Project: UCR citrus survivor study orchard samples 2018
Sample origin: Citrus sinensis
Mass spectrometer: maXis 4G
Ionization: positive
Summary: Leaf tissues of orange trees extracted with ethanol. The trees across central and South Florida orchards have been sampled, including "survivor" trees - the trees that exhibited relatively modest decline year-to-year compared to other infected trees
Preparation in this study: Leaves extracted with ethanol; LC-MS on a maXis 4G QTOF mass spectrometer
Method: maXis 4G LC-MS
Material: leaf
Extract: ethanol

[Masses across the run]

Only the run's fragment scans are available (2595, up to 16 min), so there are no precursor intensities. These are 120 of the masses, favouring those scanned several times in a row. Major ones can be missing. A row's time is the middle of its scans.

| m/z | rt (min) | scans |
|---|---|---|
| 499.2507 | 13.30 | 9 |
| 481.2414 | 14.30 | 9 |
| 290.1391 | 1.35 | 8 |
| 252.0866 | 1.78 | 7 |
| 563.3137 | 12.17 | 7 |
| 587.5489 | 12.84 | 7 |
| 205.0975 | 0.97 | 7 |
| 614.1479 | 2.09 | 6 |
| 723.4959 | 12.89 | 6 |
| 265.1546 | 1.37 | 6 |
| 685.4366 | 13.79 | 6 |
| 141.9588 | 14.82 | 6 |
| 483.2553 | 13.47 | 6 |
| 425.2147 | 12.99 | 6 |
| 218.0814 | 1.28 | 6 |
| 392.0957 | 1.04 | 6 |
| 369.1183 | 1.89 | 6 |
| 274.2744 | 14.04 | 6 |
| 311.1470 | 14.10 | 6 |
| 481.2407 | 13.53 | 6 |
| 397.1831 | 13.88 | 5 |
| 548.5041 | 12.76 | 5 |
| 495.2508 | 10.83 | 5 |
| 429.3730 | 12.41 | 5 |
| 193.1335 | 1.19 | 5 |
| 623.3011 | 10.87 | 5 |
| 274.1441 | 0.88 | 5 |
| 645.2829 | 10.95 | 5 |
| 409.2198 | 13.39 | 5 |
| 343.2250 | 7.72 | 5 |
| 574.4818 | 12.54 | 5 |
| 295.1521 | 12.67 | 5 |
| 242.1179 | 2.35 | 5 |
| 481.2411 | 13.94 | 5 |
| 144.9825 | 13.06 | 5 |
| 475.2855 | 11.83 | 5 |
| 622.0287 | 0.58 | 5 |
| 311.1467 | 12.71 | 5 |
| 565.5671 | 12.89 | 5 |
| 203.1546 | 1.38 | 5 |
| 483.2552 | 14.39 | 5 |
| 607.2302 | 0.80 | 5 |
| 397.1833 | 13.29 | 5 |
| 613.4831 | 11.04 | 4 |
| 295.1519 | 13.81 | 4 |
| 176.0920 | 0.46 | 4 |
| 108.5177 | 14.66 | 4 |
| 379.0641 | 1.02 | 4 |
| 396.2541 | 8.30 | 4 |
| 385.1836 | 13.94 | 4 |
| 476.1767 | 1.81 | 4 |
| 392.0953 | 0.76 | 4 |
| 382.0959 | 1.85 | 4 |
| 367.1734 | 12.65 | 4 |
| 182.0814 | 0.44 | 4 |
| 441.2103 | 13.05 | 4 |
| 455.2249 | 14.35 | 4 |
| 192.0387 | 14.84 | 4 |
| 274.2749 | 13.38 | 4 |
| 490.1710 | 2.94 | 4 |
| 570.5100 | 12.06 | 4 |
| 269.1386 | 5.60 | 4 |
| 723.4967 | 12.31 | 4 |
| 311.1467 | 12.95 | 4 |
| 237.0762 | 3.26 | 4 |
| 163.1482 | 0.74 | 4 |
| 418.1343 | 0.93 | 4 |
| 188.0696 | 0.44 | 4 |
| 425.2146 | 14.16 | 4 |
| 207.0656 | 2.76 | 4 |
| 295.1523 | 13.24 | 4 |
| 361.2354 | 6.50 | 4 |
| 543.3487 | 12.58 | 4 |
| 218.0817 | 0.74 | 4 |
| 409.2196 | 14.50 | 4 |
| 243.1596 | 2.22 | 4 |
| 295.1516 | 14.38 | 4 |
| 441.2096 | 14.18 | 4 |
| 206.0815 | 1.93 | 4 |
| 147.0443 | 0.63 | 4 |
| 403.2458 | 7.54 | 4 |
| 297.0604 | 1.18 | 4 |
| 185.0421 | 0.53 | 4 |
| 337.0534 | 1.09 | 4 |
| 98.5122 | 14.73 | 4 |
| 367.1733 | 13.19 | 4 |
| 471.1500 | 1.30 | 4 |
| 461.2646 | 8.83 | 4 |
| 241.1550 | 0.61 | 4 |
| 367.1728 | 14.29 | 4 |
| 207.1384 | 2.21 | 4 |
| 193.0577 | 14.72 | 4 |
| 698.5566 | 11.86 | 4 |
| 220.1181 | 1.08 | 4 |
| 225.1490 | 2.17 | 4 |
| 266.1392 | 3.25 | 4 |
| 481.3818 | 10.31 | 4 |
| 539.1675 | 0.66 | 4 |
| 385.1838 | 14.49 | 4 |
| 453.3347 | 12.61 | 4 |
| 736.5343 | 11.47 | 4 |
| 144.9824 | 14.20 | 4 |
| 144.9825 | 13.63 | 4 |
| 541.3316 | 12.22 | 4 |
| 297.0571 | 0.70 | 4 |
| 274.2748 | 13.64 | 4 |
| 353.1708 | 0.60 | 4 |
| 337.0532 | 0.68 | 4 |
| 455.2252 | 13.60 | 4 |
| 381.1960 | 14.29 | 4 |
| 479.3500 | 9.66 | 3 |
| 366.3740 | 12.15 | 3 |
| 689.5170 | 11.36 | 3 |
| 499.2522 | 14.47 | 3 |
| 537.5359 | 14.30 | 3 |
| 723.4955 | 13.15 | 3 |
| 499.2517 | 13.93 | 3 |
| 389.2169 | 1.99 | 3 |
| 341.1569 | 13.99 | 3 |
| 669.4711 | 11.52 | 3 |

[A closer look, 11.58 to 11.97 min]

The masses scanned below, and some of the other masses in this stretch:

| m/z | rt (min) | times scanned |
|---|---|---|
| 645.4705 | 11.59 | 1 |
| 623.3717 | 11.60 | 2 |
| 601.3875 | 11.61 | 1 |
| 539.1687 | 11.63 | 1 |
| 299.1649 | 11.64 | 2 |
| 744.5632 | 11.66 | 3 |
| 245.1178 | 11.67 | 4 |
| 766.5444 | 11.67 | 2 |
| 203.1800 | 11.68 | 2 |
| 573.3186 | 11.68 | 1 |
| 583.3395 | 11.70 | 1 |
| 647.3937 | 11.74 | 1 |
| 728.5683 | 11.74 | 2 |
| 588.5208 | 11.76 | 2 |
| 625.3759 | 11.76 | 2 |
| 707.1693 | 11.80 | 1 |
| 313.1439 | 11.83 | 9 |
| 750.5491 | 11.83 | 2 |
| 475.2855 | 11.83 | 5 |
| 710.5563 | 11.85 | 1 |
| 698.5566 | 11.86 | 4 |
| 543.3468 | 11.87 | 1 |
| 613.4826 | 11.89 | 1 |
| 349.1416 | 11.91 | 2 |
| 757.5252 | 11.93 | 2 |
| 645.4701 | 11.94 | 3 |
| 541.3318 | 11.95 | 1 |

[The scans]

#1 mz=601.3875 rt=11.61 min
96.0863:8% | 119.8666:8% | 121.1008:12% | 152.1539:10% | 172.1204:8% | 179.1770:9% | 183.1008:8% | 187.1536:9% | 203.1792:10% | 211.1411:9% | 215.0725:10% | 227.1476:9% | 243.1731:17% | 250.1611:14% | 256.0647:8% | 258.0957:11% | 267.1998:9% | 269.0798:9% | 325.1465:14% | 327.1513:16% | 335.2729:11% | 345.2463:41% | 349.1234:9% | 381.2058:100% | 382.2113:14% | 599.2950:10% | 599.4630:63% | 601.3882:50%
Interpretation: Tentative composition C37H54NaO5+.

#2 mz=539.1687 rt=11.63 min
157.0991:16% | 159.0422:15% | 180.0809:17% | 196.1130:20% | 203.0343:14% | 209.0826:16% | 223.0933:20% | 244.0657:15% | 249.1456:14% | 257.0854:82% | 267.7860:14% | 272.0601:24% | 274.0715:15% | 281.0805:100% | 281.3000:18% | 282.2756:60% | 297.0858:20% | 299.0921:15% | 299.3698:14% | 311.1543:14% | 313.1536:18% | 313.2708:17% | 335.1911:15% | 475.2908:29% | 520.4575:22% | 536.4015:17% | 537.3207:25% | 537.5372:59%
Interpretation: Tentative composition C30H28NaO8+. A better scan would help confirm this. Much of the strong signal is not assigned to this ion.

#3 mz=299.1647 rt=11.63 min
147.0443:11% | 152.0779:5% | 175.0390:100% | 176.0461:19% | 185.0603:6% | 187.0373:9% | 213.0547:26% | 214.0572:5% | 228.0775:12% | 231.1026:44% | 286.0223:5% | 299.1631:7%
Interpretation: Ion C19H23O3+, likely [M+H]+ of C19H22O3; structure open.
Peaks: 299.1631 precursor | 231.1026 C14H15O3+ (loss of C5H8) | 228.0775 C14H12O3+• | 213.0547 C13H9O3+ (loss of C6H14) | 185.0603 C12H9O2+ | 176.0461 C10H8O3+• | 175.0390 C10H7O3+ | 147.0443 C9H7O2+
Structure candidates for C19H22O3 [M+H]+, most likely first: 8-(3',3'-dimethylallyl)-7-(3',3'-dimethylallyloxy)coumarin, CC(C)=CCOc1ccc2ccc(=O)oc2c1CC=C(C)C 11% | 7-(3-methylbut-2-enoxy)-6-(3-methylbut-2-enyl)chromen-2-one, CC(C)=CCOc1cc2oc(=O)ccc2cc1CC=C(C)C 5% | none of these 84%

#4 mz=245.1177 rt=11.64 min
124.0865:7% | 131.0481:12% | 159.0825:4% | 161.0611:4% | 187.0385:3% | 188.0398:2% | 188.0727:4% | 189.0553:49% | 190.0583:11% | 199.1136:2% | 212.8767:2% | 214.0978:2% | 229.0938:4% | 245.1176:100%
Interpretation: [M+H]+ of C15H16O3; a weak lead is Osthole, COc1ccc2ccc(=O)oc2c1CC=C(C)C or something close to it. Likely class: Coumarins and derivatives.
Peaks: 245.1176 precursor | 189.0553 C11H9O3+ (loss of C4H8) | 187.0385 C11H7O3+ (loss of C4H10)
Structure candidates for C15H16O3 [M+H]+, most likely first: Osthole, COc1ccc2ccc(=O)oc2c1CC=C(C)C 34% | 7-methoxy-8-pent-2-enylchromen-2-one, CCC=CCc1c(OC)ccc2ccc(=O)oc12 7% | none of these 59%

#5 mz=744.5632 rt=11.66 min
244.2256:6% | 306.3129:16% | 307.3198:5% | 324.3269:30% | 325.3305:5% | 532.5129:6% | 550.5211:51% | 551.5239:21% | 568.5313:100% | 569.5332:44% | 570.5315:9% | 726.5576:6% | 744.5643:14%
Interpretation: Ion C41H78NO10+, likely [M+H]+ of C41H77NO10; structure open. Likely class: Sphingolipids.
Peaks: 744.5643 precursor | 568.5313 C35H70NO4+ | 550.5211 C35H68NO3+ | 324.3269 C21H42NO+

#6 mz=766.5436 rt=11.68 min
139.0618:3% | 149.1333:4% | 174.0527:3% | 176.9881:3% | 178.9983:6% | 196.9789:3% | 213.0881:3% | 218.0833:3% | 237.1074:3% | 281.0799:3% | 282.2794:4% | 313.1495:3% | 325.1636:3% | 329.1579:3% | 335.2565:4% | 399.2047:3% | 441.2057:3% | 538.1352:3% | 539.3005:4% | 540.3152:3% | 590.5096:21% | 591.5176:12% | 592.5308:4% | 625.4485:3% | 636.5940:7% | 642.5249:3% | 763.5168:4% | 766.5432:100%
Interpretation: Elutes with scan 5, and the two masses fit one molecule, C41H77NO10, as [M+H]+ there and [M+Na]+ here. That would make the ion C41H77NNaO10+.

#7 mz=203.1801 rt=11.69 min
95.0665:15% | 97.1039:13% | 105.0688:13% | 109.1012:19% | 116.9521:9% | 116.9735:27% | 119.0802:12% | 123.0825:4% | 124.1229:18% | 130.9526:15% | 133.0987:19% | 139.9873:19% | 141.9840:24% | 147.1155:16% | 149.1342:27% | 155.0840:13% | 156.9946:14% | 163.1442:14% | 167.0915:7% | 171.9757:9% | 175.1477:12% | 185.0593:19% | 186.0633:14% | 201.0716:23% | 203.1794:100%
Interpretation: The ion is C15H23+. A better scan would help confirm this. Much of the strong signal is not assigned to this ion.

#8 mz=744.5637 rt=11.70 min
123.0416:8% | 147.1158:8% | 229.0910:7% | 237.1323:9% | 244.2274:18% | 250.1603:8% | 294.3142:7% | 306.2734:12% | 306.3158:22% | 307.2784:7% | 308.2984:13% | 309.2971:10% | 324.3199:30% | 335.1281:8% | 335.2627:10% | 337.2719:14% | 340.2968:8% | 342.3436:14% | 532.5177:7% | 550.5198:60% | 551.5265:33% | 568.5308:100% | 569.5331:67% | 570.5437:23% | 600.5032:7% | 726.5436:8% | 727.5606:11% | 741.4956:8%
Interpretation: The ion is C41H78NO10+. Likely class: Sphingolipids.
Peaks: 727.5606 C41H77NO9+• | 568.5308 C35H70NO4+ | 550.5198 C35H68NO3+ | 306.3158 C21H40N+ | 250.1603 C18H20N+ | 244.2274 C14H30NO2+

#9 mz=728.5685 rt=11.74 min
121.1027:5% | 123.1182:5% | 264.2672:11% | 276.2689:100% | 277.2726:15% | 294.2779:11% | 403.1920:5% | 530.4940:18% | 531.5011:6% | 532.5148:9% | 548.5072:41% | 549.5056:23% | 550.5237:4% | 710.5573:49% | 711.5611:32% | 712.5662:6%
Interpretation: Lipid HexCer 35:2;O3 (C41H77NO9, [M+H]+); chains and positions are not fixed.
Peaks: 710.5573 C41H76NO8+ (loss of H2O) | 549.5056 C39H65O+ | 530.4940 C35H64NO2+ | 276.2689 C19H34N+

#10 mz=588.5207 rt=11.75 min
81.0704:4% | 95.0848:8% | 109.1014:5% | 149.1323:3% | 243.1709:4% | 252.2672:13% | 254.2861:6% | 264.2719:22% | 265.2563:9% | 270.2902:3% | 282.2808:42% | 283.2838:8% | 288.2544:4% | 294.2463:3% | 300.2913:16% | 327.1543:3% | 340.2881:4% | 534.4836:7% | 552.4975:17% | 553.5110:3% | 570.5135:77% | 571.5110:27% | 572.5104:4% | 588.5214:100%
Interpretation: Tentative composition C34H70NO6+. A better scan would help confirm this.

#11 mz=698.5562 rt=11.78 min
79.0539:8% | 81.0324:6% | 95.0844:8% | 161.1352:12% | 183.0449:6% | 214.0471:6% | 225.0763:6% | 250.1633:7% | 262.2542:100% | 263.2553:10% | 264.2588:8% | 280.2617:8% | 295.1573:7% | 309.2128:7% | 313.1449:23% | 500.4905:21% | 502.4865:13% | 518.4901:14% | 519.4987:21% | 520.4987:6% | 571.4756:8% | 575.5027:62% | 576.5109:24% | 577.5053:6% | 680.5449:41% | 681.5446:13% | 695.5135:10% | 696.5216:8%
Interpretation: Ion C40H76NO8+, likely [M+H]+ of C40H75NO8; structure open. Likely class: Sphingolipids.
Peaks: 680.5449 C40H74NO7+ (loss of H2O) | 576.5109 C37H68O4+• | 575.5027 C37H67O4+ | 313.1449 C19H21O4+ | 262.2542 C18H32N+ | 225.0763 C11H13O5+ | 183.0449 C12H7O2+ | 79.0539 C6H7+

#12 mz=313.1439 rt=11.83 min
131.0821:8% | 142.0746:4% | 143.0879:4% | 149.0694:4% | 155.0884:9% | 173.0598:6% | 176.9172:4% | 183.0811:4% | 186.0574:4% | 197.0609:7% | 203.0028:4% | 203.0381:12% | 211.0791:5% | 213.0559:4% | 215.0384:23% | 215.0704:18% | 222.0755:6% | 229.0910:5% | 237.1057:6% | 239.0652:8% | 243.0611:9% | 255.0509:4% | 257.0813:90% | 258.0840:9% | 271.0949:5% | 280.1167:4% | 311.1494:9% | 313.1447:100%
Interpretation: Ion C19H21O4+, likely [M+H]+ of C19H20O4; structure open.
Peaks: 313.1447 precursor | 257.0813 C15H13O4+ (loss of C4H8) | 215.0704 C13H11O3+ (loss of C6H10O) | 213.0559 C13H9O3+ | 197.0609 C13H9O2+ | 183.0811 C13H11O+ | 173.0598 C11H9O2+

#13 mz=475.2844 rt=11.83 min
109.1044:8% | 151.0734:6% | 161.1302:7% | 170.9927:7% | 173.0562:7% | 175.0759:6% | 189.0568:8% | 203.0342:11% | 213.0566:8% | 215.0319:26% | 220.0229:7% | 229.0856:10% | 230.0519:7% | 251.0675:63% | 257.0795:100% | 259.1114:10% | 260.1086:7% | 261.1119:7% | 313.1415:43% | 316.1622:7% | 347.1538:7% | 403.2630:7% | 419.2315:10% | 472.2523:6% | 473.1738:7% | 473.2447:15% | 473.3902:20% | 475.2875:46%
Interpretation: By mass alone: 173.0562 C6H9N2O4+.

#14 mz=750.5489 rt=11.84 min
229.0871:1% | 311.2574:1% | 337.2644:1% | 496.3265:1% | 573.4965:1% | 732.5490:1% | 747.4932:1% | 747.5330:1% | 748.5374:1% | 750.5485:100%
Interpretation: Tentative composition C41H77NNaO9+. This ion alone may not settle the call.
Peaks: 750.5485 precursor | 229.0871 C14H13O3+

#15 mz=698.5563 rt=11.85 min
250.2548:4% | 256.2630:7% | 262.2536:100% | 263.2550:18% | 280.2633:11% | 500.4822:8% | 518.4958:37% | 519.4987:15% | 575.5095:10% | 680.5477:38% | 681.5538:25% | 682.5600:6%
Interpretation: Ion C40H76NO8+, likely [M+H]+ of C40H75NO8; structure open. Likely class: Sphingolipids.
Peaks: 681.5538 C40H75NO7+• | 680.5477 C40H74NO7+ (loss of H2O) | 518.4958 C34H64NO2+ | 500.4822 C34H62NO+ | 280.2633 C18H34NO+ | 262.2536 C18H32N+ | 256.2630 C16H34NO+

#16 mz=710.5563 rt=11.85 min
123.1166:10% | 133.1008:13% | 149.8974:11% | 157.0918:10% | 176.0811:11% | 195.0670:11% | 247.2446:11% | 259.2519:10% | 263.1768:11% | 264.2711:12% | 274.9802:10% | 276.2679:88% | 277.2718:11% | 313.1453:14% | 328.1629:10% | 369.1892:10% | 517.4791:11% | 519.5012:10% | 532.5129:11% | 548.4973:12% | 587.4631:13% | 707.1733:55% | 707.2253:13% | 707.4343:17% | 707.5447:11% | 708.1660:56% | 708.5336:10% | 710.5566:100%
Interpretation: Tentative composition C41H76NO8+.

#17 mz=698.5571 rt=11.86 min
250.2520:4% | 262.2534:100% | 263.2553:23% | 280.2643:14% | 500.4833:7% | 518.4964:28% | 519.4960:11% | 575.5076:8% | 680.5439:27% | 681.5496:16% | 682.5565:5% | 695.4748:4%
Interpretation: Ion C40H76NO8+, likely [M+H]+ of C40H75NO8; structure open. Likely class: Sphingolipids.
Peaks: 500.4833 C34H62NO+ | 280.2643 C18H34NO+ | 262.2534 C18H32N+

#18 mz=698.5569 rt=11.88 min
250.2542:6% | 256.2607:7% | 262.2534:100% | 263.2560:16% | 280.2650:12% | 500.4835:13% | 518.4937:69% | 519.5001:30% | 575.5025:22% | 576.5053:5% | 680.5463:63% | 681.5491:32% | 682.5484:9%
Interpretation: Ion C40H76NO8+, likely [M+H]+ of C40H75NO8; structure open. Likely class: Sphingolipids.
Peaks: 680.5463 C40H74NO7+ (loss of H2O) | 575.5025 C37H67O4+ | 518.4937 C34H64NO2+ | 500.4835 C34H62NO+ | 280.2650 C18H34NO+ | 262.2534 C18H32N+ | 250.2542 C17H32N+

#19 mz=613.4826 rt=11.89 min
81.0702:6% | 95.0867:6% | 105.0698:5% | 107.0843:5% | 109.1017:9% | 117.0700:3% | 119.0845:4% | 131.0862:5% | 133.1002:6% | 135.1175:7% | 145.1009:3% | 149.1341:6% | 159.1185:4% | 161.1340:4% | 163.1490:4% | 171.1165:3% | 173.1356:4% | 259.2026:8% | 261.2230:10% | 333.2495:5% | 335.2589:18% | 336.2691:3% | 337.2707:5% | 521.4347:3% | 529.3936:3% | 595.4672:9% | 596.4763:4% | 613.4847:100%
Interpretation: The ion is C39H65O5+. A better scan would help confirm this.

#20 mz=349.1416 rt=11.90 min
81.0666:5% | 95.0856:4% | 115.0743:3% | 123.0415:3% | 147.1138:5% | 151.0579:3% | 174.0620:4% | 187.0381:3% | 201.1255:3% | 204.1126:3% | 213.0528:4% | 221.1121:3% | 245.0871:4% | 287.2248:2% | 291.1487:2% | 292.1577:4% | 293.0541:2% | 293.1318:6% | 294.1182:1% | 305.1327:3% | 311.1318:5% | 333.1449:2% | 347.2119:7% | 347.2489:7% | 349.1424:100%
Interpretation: The ion is C20H22NaO4+. This ion alone may not settle the call.

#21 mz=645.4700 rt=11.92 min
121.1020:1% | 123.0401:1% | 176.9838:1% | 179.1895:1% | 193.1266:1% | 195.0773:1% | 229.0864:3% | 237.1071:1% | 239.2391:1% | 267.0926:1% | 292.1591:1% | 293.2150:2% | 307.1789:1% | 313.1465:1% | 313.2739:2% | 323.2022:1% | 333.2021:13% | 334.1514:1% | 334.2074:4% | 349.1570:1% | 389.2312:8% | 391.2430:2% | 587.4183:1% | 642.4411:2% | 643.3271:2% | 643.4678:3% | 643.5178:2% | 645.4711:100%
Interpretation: Tentative composition C37H66NaO7+. A better scan would help confirm this.

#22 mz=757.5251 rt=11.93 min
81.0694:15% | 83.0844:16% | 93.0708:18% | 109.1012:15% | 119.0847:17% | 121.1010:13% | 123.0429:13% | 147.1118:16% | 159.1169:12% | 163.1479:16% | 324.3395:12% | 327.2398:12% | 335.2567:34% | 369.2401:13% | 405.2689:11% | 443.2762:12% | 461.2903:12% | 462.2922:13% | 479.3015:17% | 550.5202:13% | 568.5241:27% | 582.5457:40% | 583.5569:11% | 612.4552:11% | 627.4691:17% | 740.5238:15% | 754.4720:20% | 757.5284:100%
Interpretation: Tentative composition C45H73O9+. A better scan would help confirm this.

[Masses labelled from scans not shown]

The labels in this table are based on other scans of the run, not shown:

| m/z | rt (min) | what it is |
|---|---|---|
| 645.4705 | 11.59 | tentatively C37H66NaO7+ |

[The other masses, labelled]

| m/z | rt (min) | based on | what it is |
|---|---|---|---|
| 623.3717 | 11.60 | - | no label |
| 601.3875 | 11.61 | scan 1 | tentatively C37H54NaO5+ |
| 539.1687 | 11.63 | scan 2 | tentatively C30H28NaO8+ (the spectrum may be mixed) |
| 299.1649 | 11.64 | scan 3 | probably C19H22O3 [M+H]+ |
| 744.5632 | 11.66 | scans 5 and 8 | probably C41H77NO10 [M+H]+ |
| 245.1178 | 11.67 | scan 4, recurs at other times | tentatively Osthole or an isomer, C15H16O3 [M+H]+ (perhaps background, or a peak's tail) |
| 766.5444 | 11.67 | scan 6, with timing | probably [M+Na]+ of the molecule that gives 744.5632 (C41H77NO10) |
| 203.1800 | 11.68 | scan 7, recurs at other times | probably C15H23+ (the spectrum may be mixed) (perhaps background, or a peak's tail) |
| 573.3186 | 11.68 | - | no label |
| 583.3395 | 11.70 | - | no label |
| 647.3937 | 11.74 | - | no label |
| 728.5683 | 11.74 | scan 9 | HexCer 35:2;O3, C41H77NO9 [M+H]+ |
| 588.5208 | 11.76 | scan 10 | tentatively C34H70NO6+ |
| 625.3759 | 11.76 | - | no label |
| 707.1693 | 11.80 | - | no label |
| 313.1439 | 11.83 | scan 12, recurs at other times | probably C19H20O4 [M+H]+ (perhaps background, or a peak's tail) |
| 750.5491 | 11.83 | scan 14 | tentatively C41H77NNaO9+ |
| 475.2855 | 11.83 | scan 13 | no label |
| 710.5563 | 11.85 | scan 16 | tentatively C41H76NO8+ |
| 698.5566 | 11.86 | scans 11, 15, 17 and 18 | probably C40H75NO8 [M+H]+ |
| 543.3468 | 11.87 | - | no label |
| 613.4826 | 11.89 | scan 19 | probably C39H65O5+ |
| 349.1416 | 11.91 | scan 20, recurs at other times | probably C20H22NaO4+ (perhaps background, or a peak's tail) |
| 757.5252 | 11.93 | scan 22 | tentatively C45H73O9+ |
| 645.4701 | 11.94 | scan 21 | tentatively C37H66NaO7+ |
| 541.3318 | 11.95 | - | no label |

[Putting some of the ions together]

- At 11.66 min, 2 masses probably come from one molecule, C41H77NO10: 744.5632 [M+H]+ and 766.5444 [M+Na]+.